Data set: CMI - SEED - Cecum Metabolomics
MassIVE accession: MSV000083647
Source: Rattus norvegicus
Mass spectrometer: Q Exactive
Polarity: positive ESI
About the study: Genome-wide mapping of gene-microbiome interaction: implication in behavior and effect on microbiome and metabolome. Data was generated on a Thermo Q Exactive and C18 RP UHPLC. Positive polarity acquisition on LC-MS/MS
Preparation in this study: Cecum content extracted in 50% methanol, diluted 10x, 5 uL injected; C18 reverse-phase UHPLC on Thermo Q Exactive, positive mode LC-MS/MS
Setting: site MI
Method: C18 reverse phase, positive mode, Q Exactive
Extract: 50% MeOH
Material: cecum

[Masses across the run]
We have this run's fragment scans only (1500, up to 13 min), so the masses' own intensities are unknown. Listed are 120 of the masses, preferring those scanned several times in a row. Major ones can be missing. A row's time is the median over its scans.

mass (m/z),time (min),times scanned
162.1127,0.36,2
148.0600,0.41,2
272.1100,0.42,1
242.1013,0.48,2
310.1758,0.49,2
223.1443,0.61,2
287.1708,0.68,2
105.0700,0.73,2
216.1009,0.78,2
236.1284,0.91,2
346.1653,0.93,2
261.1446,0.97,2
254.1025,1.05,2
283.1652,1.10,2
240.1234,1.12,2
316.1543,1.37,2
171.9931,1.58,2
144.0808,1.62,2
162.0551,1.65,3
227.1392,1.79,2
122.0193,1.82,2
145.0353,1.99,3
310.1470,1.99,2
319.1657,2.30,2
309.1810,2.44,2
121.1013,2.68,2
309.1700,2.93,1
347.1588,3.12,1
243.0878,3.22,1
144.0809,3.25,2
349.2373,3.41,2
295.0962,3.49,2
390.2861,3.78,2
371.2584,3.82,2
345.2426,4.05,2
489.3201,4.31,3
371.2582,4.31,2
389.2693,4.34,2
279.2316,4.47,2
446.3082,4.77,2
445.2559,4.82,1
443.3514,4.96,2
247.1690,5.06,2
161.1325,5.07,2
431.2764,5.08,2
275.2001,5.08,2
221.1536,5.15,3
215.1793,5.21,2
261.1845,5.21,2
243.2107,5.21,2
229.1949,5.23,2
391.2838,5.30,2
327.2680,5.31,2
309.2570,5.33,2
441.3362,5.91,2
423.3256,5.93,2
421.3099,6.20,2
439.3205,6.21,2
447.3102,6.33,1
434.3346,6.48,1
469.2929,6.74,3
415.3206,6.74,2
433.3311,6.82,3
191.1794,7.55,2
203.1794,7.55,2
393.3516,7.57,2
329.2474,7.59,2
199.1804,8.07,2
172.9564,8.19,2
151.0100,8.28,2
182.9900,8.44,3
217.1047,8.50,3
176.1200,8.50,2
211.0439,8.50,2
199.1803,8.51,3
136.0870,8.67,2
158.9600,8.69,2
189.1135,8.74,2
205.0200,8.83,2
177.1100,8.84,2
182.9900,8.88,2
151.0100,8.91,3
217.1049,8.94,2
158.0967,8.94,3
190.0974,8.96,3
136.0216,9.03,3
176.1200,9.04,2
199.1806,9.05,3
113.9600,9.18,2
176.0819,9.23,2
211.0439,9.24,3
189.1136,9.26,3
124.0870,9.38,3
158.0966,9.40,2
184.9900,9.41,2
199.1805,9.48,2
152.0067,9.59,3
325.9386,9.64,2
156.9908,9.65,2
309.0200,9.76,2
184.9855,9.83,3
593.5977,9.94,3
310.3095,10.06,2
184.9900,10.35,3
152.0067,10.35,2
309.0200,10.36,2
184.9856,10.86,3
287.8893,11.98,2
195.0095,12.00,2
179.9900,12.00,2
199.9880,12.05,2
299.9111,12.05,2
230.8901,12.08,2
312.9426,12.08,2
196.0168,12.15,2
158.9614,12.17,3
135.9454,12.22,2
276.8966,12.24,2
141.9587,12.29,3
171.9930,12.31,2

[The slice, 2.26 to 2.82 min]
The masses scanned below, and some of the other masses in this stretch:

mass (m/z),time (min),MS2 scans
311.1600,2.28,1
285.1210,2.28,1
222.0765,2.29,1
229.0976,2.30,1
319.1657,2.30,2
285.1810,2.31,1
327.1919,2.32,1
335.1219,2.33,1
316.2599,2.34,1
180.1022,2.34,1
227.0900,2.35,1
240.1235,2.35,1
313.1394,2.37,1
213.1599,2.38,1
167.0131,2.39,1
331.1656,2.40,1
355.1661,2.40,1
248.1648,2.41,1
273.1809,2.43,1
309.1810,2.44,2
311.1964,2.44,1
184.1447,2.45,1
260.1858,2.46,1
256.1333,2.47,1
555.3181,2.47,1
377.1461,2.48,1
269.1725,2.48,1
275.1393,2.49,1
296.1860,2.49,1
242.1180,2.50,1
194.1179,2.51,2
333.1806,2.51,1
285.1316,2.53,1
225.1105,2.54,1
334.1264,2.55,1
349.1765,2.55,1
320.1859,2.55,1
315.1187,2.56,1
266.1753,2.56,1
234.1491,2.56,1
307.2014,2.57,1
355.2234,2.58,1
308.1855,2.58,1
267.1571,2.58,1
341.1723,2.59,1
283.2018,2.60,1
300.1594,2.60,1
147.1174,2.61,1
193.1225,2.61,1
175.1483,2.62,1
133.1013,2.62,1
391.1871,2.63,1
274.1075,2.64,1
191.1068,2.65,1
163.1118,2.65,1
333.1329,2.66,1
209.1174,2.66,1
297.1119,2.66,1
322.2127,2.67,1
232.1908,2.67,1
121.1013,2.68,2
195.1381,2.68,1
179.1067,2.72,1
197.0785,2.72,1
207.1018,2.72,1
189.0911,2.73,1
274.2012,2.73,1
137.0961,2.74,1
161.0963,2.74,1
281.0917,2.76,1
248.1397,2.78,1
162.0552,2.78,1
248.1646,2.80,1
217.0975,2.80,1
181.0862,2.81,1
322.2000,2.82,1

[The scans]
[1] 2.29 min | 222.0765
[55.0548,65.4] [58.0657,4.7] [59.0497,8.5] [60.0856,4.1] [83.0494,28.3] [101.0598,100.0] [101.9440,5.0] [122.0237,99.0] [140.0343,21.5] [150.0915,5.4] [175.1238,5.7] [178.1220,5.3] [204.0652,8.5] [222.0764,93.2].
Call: Level 4: C11H11NO4 | [M+H]+.
Peak formulas, by exact mass:
m/z 55.0548 C4H7+ (loss of C7H5NO4)
m/z 58.0657 C3H8N+ (loss of C8H4O4)
m/z 59.0497 C3H7O+ (loss of C8H5NO3)
m/z 83.0494 C5H7O+ (loss of C6H5NO3)
m/z 101.0598 C5H9O2+ (loss of C6H3NO2)
m/z 122.0237 C6H4NO2+ (loss of C5H8O2)
m/z 140.0343 C6H6NO3+ (loss of C5H6O)
m/z 150.0915 C9H12NO+ (loss of C2O3)
m/z 204.0652 C11H10NO3+ (loss of H2O)
m/z 222.0764 precursor

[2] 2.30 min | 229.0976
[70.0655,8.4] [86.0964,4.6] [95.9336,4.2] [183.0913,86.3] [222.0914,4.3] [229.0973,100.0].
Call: Tentative composition C13H13N2O2+. Confidence 0.76.
Peak formulas, by exact mass:
m/z 70.0655 C4H8N+ (loss of C9H5NO2)
m/z 183.0913 C12H11N2+ (loss of CH2O2)
m/z 229.0973 precursor
Ranked candidates for C13H12N2O2 [M+H]+:
CC1=NC(C(=O)O)Cc2c1[nH]c1ccccc21, p=0.32
other, p=0.68

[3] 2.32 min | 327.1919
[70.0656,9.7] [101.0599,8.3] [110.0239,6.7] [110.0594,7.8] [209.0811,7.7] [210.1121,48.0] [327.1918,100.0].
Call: Tentative composition C16H27N2O5+. Another ion of the same compound would help confirm this. Confidence 0.56.
Peak formulas, by exact mass:
m/z 70.0656 C4H8N+
m/z 101.0599 C5H9O2+
m/z 110.0239 C5H4NO2+
m/z 110.0594 C6H8NO+
m/z 209.0811 C11H13O4+ (loss of C5H14N2O)
m/z 210.1121 C11H16NO3+ (loss of C5H11NO2)
m/z 327.1918 precursor

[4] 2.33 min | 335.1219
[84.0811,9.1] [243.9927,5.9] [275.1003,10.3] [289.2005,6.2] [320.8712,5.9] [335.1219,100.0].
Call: Tentative composition C14H20N2NaO6+. Another ion of the same compound would help confirm this. Confidence 0.69.
Peak formulas, by exact mass:
m/z 84.0811 C5H10N+
m/z 275.1003 C12H16N2NaO4+ (loss of C2H4O2)
m/z 335.1219 precursor

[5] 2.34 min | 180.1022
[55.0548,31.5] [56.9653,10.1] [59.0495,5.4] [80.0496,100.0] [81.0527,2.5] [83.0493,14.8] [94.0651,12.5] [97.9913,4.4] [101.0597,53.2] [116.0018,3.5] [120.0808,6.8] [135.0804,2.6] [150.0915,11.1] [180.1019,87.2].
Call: The ion is C10H14NO2+. Confidence 1.00.
Peak formulas, by exact mass:
m/z 55.0548 C4H7+ (loss of C6H7NO2)
m/z 59.0495 C3H7O+ (loss of C7H7NO)
m/z 80.0496 C5H6N+ (loss of C5H8O2)
m/z 83.0493 C5H7O+ (loss of C5H7NO)
m/z 94.0651 C6H8N+ (loss of C4H6O2)
m/z 101.0597 C5H9O2+ (loss of C5H5N)
m/z 120.0808 C8H10N+ (loss of C2H4O2)
m/z 150.0915 C9H12NO+ (loss of CH2O)
m/z 180.1019 precursor
Ranked candidates for C10H14NO2 [M]+:
carboxybutylpyridinium, O=C(O)CCCC[n+]1ccccc1, p=0.29
other, p=0.71

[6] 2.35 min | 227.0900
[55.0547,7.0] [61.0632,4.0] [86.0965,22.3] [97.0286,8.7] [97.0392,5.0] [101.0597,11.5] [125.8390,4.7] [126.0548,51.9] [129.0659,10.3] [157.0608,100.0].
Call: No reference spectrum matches. No formula scored well. Small ions: 157.0608 C6H9N2O3+, 101.0597 C5H9O2+, 97.0392 C4H5N2O+, 97.0286 C5H5O2+, 55.0547 C4H7+.

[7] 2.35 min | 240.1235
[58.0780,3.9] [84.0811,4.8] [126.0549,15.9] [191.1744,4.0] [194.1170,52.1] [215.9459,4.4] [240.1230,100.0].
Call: C12H18NO4+; most likely C12H17NO4 as [M+H]+. No structure assigned. Confidence 0.98. Class: Carboxylic acids and derivatives.
Peak formulas, by exact mass:
m/z 84.0811 C5H10N+ (loss of C7H8O4)
m/z 126.0549 C6H8NO2+ (loss of C6H10O2)
m/z 194.1170 C11H16NO2+ (loss of CH2O2)
m/z 240.1230 precursor

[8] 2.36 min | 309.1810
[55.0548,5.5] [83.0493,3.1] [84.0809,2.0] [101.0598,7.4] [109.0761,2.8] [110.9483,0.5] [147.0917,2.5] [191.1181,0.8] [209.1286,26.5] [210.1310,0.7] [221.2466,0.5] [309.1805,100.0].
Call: Tentative composition C16H25N2O4+. Confidence 0.58.
Peak formulas, by exact mass:
m/z 55.0548 C4H7+
m/z 83.0493 C5H7O+
m/z 84.0809 C5H10N+
m/z 101.0598 C5H9O2+
m/z 109.0761 C6H9N2+
m/z 147.0917 C9H11N2+ (loss of C7H14O4)
m/z 209.1286 C11H17N2O2+ (loss of C5H8O2)
m/z 309.1805 precursor

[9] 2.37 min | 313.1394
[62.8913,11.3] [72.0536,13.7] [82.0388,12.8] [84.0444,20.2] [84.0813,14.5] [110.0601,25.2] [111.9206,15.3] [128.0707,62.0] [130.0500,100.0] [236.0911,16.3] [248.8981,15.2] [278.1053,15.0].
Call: Tentative composition C14H21N2O6+. Confidence 0.70.
Peak formulas, by exact mass:
m/z 84.0444 C4H6NO+
m/z 84.0813 C5H10N+
m/z 110.0601 C6H8NO+
m/z 128.0707 C6H10NO2+ (loss of C8H11NO4)
m/z 130.0500 C5H8NO3+ (loss of C9H13NO3)
m/z 236.0911 C12H14NO4+ (loss of C2H7NO2)

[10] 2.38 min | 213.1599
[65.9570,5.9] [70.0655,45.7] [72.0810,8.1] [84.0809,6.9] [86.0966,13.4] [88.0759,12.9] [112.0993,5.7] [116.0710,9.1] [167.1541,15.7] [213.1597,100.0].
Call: The ion is C11H21N2O2+. Confidence 1.00. Class: Carboxylic acids and derivatives.
Peak formulas, by exact mass:
m/z 70.0655 C4H8N+ (loss of C7H13NO2)
m/z 72.0810 C4H10N+ (loss of C7H11NO2)
m/z 84.0809 C5H10N+ (loss of C6H11NO2)
m/z 86.0966 C5H12N+ (loss of C6H9NO2)
m/z 88.0759 C4H10NO+ (loss of C7H11NO)
m/z 116.0710 C5H10NO2+ (loss of C6H11N)
m/z 167.1541 C10H19N2+ (loss of CH2O2)
m/z 213.1597 precursor

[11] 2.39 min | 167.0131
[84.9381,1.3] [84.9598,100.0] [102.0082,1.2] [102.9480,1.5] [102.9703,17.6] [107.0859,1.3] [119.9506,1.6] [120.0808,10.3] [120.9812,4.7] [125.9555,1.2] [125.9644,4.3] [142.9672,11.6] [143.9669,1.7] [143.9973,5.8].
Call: Probably not a sample metabolite as such: calcium adduct ion, CaC5H7N2O2+. Confidence 0.86.

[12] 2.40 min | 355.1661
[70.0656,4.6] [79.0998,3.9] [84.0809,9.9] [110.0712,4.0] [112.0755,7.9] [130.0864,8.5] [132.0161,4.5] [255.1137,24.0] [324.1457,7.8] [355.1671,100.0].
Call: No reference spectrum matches. Ranked ion formulas (unconfirmed): C20H23N2O4+ 0.37. Small ions: 130.0864 C6H12NO2+, 112.0755 C6H10NO+, 110.0712 C5H8N3+, 84.0809 C5H10N+, 70.0656 C4H8N+. Often a marker: 110.0712 (histidine immonium), 84.0809 (lysine or pipecolate immonium), 70.0656 (proline immonium); isomers are possible.

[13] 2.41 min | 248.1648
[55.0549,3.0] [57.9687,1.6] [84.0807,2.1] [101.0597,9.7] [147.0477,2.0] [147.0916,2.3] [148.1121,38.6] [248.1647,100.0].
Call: The ion is C15H22NO2+. Confidence 1.00.
Peak formulas, by exact mass:
m/z 55.0549 C4H7+ (loss of C11H15NO2)
m/z 84.0807 C5H10N+ (loss of C10H12O2)
m/z 101.0597 C5H9O2+ (loss of C10H13N)
m/z 148.1121 C10H14N+ (loss of C5H8O2)
m/z 248.1647 precursor

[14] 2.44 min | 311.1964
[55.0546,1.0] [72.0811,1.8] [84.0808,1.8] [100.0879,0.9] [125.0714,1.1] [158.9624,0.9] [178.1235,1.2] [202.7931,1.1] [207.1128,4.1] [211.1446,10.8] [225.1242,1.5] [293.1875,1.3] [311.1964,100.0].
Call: Tentative composition C16H27N2O4+. Confidence 0.60.
Peak formulas, by exact mass:
m/z 55.0546 C4H7+
m/z 72.0811 C4H10N+
m/z 84.0808 C5H10N+
m/z 125.0714 C6H9N2O+ (loss of C10H18O3)
m/z 178.1235 C11H16NO+ (loss of C5H11NO3)
m/z 207.1128 C11H15N2O2+ (loss of C5H12O2)
m/z 211.1446 C11H19N2O2+ (loss of C5H8O2)
m/z 225.1242 C11H17N2O3+ (loss of C5H10O)
m/z 311.1964 precursor

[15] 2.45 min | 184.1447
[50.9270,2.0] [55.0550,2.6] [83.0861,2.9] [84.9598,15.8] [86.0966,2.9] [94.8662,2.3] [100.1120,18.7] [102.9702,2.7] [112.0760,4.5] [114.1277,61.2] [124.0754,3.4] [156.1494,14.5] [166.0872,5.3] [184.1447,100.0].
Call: C9H18N3O+; most likely C9H17N3O as [M+H]+. No structure assigned. Confidence 0.86. Class: Carboxylic acids and derivatives.
Peak formulas, by exact mass:
m/z 55.0550 C4H7+ (loss of C5H11N3O)
m/z 83.0861 C6H11+ (loss of C3H7N3O)
m/z 86.0966 C5H12N+ (loss of C4H6N2O)
m/z 100.1120 C6H14N+ (loss of C3H4N2O)
m/z 112.0760 C6H10NO+ (loss of C3H8N2)
m/z 114.1277 C7H16N+ (loss of C2H2N2O)
m/z 124.0754 C7H10NO+ (loss of C2H8N2)
m/z 156.1494 C8H18N3+ (loss of CO)
m/z 184.1447 precursor
Ranked candidates for C9H17N3O [M+H]+:
CCCCCC1C(=O)N=C(N)N1C (in silico), p=0.16
other, p=0.84

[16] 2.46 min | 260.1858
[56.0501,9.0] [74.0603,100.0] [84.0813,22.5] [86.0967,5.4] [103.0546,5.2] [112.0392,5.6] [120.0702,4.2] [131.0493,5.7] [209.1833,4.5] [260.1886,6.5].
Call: Tentative composition C13H26NO4+. Confidence 0.63.
Peak formulas, by exact mass:
m/z 56.0501 C3H6N+
m/z 74.0603 C3H8NO+ (loss of C10H18O3)
m/z 84.0813 C5H10N+ (loss of C8H16O4)
m/z 86.0967 C5H12N+ (loss of C8H14O4)
m/z 103.0546 C8H7+
m/z 112.0392 C5H6NO2+
m/z 131.0493 C9H7O+
m/z 260.1886 precursor

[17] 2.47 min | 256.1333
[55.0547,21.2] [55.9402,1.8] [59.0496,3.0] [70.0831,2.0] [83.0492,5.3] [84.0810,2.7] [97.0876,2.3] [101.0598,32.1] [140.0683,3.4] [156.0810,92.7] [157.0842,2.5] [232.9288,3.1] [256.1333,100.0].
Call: C16H18NO2+; most likely C16H18NO2 as [M]+. No structure assigned. Confidence 0.95. Class: Pyridines and derivatives.
Peak formulas, by exact mass:
m/z 55.0547 C4H7+
m/z 83.0492 C5H7O+ (loss of C11H11NO)
m/z 101.0598 C5H9O2+ (loss of C11H9N)
m/z 156.0810 C11H10N+ (loss of C5H8O2)
m/z 256.1333 precursor
Ranked candidates for C16H18NO2 [M]+:
O=C(O)CCCC[n+]1ccc(-c2ccccc2)cc1 (in silico), p=0.18
O=C(O)CCCC[n+]1cccc(-c2ccccc2)c1 (in silico), p=0.03
other, p=0.79

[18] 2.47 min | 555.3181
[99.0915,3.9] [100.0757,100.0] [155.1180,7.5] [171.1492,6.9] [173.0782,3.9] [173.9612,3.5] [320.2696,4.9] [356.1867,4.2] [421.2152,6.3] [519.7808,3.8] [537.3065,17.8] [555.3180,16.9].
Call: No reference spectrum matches. No formula scored well. Mass differences fit H2O to 537.3065. Small ions: 171.1492 C9H19N2O+, 155.1180 C8H15N2O+, 100.0757 C5H10NO+.

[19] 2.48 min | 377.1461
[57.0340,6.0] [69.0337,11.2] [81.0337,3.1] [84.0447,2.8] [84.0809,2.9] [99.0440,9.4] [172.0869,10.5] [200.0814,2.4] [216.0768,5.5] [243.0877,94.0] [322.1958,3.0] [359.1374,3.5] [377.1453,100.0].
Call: Riboflavin, C17H20N4O6, [M+H]+, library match (level 2). SMILES Cc1cc2nc3c(=O)[nH]c(=O)nc-3n(CC(O)C(O)C(O)CO)c2cc1C. Class: Organoheterocyclic compounds / Pteridines and derivatives.
Peak formulas, by exact mass:
m/z 57.0340 C3H5O+
m/z 69.0337 C4H5O+
m/z 81.0337 C5H5O+
m/z 99.0440 C5H7O2+
m/z 172.0869 C10H10N3+
m/z 200.0814 C11H10N3O+ (loss of C6H11NO5)
m/z 216.0768 C11H10N3O2+ (loss of C6H11NO4)
m/z 243.0877 C12H11N4O2+ (loss of C5H10O4)
m/z 377.1453 precursor

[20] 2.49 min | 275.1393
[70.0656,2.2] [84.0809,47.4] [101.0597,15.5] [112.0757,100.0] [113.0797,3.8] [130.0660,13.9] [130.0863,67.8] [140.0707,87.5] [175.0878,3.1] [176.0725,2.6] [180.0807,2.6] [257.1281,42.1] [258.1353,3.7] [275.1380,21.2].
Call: C15H19N2O3+; most likely C15H18N2O3 as [M+H]+. No structure assigned. Confidence 0.96.
Peak formulas, by exact mass:
m/z 84.0809 C5H10N+ (loss of C10H9NO3)
m/z 101.0597 C5H9O2+ (loss of C10H10N2O)
m/z 112.0757 C6H10NO+ (loss of C9H9NO2)
m/z 130.0660 C9H8N+ (loss of C6H11NO3)
m/z 130.0863 C6H12NO2+ (loss of C9H7NO)
m/z 140.0707 C7H10NO2+ (loss of C8H9NO)
m/z 257.1281 C15H17N2O2+ (loss of H2O)
m/z 275.1380 precursor
Ranked candidates for C15H18N2O3 [M+H]+:
O=C(O)CCCCNCC(=O)c1c[nH]c2ccccc12 (in silico), p=0.10
other, p=0.90

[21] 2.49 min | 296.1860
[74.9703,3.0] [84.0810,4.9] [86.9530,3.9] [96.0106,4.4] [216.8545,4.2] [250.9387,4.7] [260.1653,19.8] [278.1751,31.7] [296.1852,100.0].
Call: The ion is C16H26NO4+. Confidence 0.95.
Peak formulas, by exact mass:
m/z 84.0810 C5H10N+
m/z 260.1653 C16H22NO2+ (loss of 2 H2O)
m/z 278.1751 C16H24NO3+ (loss of H2O)
m/z 296.1852 precursor
Ranked candidates for C16H25NO4 [M+H]+:
Serratanidine, CC1(O)CC(O)C23CCCN4CCCC42C(=O)CC3C1O, p=0.23
CC1CC(=O)C23CCCN4CCCC2(O)C4(O)CC3C1O, p=0.11
other, p=0.66

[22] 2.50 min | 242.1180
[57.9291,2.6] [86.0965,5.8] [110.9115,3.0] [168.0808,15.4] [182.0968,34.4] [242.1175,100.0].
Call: C15H16NO2+; most likely C15H15NO2 as [M+H]+. No structure assigned. Confidence 0.75.
Peak formulas, by exact mass:
m/z 168.0808 C12H10N+ (loss of C3H6O2)
m/z 182.0968 C13H12N+ (loss of C2H4O2)
m/z 242.1175 precursor

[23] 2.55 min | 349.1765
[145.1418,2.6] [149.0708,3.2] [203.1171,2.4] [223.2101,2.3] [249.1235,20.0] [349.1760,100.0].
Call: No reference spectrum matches. Ranked ion formulas (unconfirmed): C18H25N2O5+ 0.11.

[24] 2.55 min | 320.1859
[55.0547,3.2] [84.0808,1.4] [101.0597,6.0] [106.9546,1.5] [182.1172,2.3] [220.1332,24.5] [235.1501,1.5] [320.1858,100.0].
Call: The ion is C18H26NO4+. Confidence 0.98.
Peak formulas, by exact mass:
m/z 55.0547 C4H7+
m/z 84.0808 C5H10N+
m/z 101.0597 C5H9O2+
m/z 182.1172 C10H16NO2+ (loss of C8H10O2)
m/z 220.1332 C13H18NO2+ (loss of C5H8O2)
m/z 320.1858 precursor

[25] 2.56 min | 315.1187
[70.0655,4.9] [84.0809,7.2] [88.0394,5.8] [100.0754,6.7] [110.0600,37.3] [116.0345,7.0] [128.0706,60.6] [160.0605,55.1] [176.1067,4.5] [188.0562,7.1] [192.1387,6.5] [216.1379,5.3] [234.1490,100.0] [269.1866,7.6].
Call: Tentative composition C13H19N2O7+. Confidence 0.59.
Peak formulas, by exact mass:
m/z 70.0655 C4H8N+
m/z 84.0809 C5H10N+
m/z 88.0394 C3H6NO2+
m/z 100.0754 C5H10NO+
m/z 110.0600 C6H8NO+
m/z 116.0345 C4H6NO3+ (loss of C9H13NO4)
m/z 128.0706 C6H10NO2+ (loss of C7H9NO5)
m/z 160.0605 C6H10NO4+ (loss of C7H9NO3)
m/z 176.1067 C11H14NO+ (loss of C2H5NO6)
m/z 188.0562 C7H10NO5+ (loss of C6H9NO2)

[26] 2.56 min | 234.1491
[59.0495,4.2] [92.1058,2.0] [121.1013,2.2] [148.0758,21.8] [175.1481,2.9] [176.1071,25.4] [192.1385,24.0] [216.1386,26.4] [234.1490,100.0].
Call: The ion is C14H20NO2+. Confidence 0.99.
Peak formulas, by exact mass:
m/z 59.0495 C3H7O+ (loss of C11H13NO)
m/z 121.1013 C9H13+ (loss of C5H7NO2)
m/z 148.0758 C9H10NO+ (loss of C5H10O)
m/z 175.1481 C13H19+ (loss of CHNO2)
m/z 176.1071 C11H14NO+ (loss of C3H6O)
m/z 192.1385 C12H18NO+ (loss of C2H2O)
m/z 216.1386 C14H18NO+ (loss of H2O)
m/z 234.1490 precursor

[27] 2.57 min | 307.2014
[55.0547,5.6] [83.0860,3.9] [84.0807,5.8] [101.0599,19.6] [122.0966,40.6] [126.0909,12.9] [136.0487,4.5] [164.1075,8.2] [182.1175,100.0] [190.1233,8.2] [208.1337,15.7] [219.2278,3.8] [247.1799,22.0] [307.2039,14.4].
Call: C17H27N2O3+; most likely C17H26N2O3 as [M+H]+. No structure assigned. Confidence 0.76.
Peak formulas, by exact mass:
m/z 55.0547 C4H7+
m/z 84.0807 C5H10N+
m/z 101.0599 C5H9O2+
m/z 122.0966 C8H12N+ (loss of C9H15NO3)
m/z 126.0909 C7H12NO+ (loss of C10H15NO2)
m/z 164.1075 C10H14NO+ (loss of C7H13NO2)
m/z 182.1175 C10H16NO2+ (loss of C7H11NO)
m/z 190.1233 C12H16NO+ (loss of C5H11NO2)
m/z 208.1337 C12H18NO2+ (loss of C5H9NO)
m/z 247.1799 C15H23N2O+ (loss of C2H4O2)
m/z 307.2039 precursor

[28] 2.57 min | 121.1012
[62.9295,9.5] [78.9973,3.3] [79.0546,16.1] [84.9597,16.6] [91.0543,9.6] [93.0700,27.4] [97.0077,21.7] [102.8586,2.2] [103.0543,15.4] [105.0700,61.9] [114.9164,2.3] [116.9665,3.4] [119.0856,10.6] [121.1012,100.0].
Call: The ion is C9H13+. Confidence 1.00. Class: Benzene and substituted derivatives.
Peak formulas, by exact mass:
m/z 79.0546 C6H7+ (loss of C3H6)
m/z 91.0543 C7H7+ (loss of C2H6)
m/z 93.0700 C7H9+ (loss of C2H4)
m/z 105.0700 C8H9+ (loss of CH4)
m/z 121.1012 precursor

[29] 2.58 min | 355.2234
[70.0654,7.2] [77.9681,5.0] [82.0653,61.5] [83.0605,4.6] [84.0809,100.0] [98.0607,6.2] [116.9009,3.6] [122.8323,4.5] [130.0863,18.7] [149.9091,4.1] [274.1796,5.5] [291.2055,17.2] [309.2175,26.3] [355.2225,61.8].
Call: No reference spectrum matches. Ranked ion formulas (unconfirmed): C18H31N2O5+ 0.75; C19H35N2S2+ 0.18. Top candidate: [M+H]+ of C18H30N2O5. If C18H31N2O5+: fragment formulas: 309.2175 C17H29N2O3+, 291.2055 C17H27N2O2+, 274.1796 C17H24NO2+, 130.0863 C6H12NO2+, 98.0607 C5H8NO+, 84.0809 C5H10N+, 83.0605 C4H7N2+, 82.0653 C5H8N+, 70.0654 C4H8N+. Mass differences fit CH2O2 to 309.2175.

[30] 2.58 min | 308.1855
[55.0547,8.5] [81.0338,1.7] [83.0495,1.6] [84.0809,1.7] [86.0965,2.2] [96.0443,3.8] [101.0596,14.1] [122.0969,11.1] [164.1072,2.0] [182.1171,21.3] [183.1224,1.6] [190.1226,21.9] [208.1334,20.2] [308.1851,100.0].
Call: The ion is C17H26NO4+. Confidence 0.98.
Peak formulas, by exact mass:
m/z 55.0547 C4H7+
m/z 81.0338 C5H5O+
m/z 83.0495 C5H7O+
m/z 84.0809 C5H10N+
m/z 86.0965 C5H12N+
m/z 96.0443 C5H6NO+
m/z 101.0596 C5H9O2+
m/z 122.0969 C8H12N+ (loss of C9H14O4)
m/z 164.1072 C10H14NO+ (loss of C7H12O3)
m/z 182.1171 C10H16NO2+ (loss of C7H10O2)
m/z 190.1226 C12H16NO+ (loss of C5H10O3)
m/z 208.1334 C12H18NO2+ (loss of C5H8O2)
m/z 308.1851 precursor

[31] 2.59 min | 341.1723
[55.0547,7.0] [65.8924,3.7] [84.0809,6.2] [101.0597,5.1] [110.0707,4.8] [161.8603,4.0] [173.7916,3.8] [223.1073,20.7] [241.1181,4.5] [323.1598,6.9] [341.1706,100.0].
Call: Tentative composition C16H25N2O6+. Confidence 0.68.
Peak formulas, by exact mass:
m/z 55.0547 C4H7+
m/z 84.0809 C5H10N+
m/z 101.0597 C5H9O2+
m/z 223.1073 C11H15N2O3+ (loss of C5H10O3)
m/z 241.1181 C11H17N2O4+ (loss of C5H8O2)
m/z 323.1598 C16H23N2O5+ (loss of H2O)
m/z 341.1706 precursor

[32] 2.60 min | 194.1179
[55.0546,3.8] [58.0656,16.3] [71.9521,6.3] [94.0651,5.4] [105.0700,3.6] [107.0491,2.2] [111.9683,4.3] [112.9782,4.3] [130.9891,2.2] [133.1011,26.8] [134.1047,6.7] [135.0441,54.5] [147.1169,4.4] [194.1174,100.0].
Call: The ion is C11H16NO2+. Confidence 1.00.
Peak formulas, by exact mass:
m/z 55.0546 C4H7+ (loss of C7H9NO2)
m/z 58.0656 C3H8N+ (loss of C8H8O2)
m/z 94.0651 C6H8N+ (loss of C5H8O2)
m/z 105.0700 C8H9+ (loss of C3H7NO2)
m/z 107.0491 C7H7O+ (loss of C4H9NO)
m/z 133.1011 C10H13+ (loss of CH3NO2)
m/z 135.0441 C8H7O2+ (loss of C3H9N)
m/z 194.1174 precursor
Ranked candidates for C11H16NO2 [M]+:
(4-carboxyphenyl)methyl-trimethylazanium, C[N+](C)(C)Cc1ccc(C(=O)O)cc1, p=0.18
(3-carboxyphenyl)methyl-trimethylazanium, C[N+](C)(C)Cc1cccc(C(=O)O)c1, p=0.04
other, p=0.78

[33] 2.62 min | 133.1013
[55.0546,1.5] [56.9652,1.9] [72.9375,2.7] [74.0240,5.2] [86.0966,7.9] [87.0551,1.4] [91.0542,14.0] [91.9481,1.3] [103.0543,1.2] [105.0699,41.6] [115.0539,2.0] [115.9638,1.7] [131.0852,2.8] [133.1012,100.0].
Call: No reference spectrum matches. No formula scored well. Mass differences fit C2H4 to 105.0699, C3H6 to 91.0542. Small ions: 131.0852 C10H11+, 105.0699 C8H9+, 91.0542 C7H7+. Often a marker: 91.0542 (benzyl or tropylium); isomers are possible.

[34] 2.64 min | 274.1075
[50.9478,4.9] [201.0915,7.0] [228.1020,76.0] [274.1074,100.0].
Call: Tentative composition C15H16NO4+. Confidence 0.88.
Peak formulas, by exact mass:
m/z 201.0915 C13H13O2+ (loss of C2H3NO2)
m/z 228.1020 C14H14NO2+ (loss of CH2O2)
m/z 274.1074 precursor

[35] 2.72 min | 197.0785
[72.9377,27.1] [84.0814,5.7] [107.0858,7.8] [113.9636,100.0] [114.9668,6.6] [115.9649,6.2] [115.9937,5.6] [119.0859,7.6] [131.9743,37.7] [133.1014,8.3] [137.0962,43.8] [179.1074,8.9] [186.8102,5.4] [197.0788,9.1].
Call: Likely inorganic or metal-containing ion. A better scan would help confirm this. Confidence 0.78.

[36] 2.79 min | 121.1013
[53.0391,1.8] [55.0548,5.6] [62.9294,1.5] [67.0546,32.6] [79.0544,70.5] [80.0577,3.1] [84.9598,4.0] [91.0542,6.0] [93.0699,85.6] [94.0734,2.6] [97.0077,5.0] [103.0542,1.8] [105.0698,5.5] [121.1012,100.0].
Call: The ion is C9H13+. Confidence 1.00.
Peak formulas, by exact mass:
m/z 55.0548 C4H7+ (loss of C5H6)
m/z 67.0546 C5H7+ (loss of C4H6)
m/z 79.0544 C6H7+ (loss of C3H6)
m/z 91.0542 C7H7+ (loss of C2H6)
m/z 93.0699 C7H9+ (loss of C2H4)
m/z 105.0698 C8H9+ (loss of CH4)
m/z 121.1012 precursor

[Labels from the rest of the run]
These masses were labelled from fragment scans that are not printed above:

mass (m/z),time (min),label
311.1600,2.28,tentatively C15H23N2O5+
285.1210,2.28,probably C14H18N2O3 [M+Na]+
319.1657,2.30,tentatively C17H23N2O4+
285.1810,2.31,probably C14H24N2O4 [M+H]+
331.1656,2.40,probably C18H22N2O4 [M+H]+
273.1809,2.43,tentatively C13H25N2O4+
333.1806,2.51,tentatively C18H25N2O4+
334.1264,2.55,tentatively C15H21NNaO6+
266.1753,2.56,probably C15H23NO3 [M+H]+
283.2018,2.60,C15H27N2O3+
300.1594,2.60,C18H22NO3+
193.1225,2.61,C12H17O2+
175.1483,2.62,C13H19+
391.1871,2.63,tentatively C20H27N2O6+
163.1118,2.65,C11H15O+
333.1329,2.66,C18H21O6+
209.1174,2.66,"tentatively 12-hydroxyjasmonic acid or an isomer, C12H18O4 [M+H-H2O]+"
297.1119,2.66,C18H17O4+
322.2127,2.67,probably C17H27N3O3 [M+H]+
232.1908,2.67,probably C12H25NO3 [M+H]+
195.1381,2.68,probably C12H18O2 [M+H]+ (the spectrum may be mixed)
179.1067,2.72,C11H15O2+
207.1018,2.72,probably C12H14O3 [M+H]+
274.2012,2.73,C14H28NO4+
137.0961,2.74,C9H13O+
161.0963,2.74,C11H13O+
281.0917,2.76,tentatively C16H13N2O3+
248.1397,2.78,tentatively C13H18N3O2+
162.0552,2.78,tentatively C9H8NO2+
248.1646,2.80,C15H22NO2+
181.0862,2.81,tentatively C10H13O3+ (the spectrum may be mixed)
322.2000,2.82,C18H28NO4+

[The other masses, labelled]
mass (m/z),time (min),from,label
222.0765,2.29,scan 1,probably C11H11NO4 [M+H]+
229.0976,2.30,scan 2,tentatively C13H13N2O2+
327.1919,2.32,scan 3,tentatively C16H27N2O5+
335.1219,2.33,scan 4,tentatively C14H20N2NaO6+
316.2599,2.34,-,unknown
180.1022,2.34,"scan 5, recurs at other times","C10H14NO2+ (perhaps background, or a peak's tail)"
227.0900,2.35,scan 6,unknown
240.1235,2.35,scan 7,probably C12H17NO4 [M+H]+
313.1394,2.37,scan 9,tentatively C14H21N2O6+
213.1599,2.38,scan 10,C11H21N2O2+
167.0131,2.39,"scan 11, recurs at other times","probably a calcium adduct ion (perhaps background, or a peak's tail)"
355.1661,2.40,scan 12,unknown
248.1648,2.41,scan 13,C15H22NO2+
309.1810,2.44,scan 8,tentatively C16H25N2O4+
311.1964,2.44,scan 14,tentatively C16H27N2O4+
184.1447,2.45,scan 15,probably C9H17N3O [M+H]+
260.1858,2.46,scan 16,tentatively C13H26NO4+
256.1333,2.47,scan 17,probably C16H18NO2 [M]+
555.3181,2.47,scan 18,unknown
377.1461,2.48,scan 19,"putatively Riboflavin, C17H20N4O6 [M+H]+"
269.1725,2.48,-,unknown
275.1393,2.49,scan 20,probably C15H18N2O3 [M+H]+
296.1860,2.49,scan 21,C16H26NO4+
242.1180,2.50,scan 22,probably C15H15NO2 [M+H]+
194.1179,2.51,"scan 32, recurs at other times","C11H16NO2+ (perhaps background, or a peak's tail)"
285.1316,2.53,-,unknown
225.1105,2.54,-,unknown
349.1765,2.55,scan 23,unknown
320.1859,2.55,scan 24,C18H26NO4+
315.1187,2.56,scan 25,tentatively C13H19N2O7+
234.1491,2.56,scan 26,C14H20NO2+
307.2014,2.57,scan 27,probably C17H26N2O3 [M+H]+
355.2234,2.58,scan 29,unknown
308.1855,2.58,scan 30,C17H26NO4+
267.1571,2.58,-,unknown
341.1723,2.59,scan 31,tentatively C16H25N2O6+
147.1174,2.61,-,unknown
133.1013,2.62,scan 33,unknown
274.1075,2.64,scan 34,tentatively C15H16NO4+
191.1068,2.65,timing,probably [M+H-2H2O]+ of the molecule that gives 209.1174 (tentatively 12-hydroxyjasmonic acid or an isomer)
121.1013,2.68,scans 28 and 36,C9H13+
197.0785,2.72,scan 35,probably an inorganic or metal-containing ion
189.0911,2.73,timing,probably [M+H-H2O]+ of the molecule that gives 207.1018 (C12H14O3)
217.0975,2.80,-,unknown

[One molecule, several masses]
- At 2.66 min, 2 masses probably come from one molecule, tentatively 12-hydroxyjasmonic acid or an isomer (C12H18O4): 209.1174 [M+H-H2O]+ and 191.1068 [M+H-2H2O]+.
- At 2.72 min, 2 masses probably come from one molecule, C12H14O3: 207.1018 [M+H]+ and 189.0911 [M+H-H2O]+.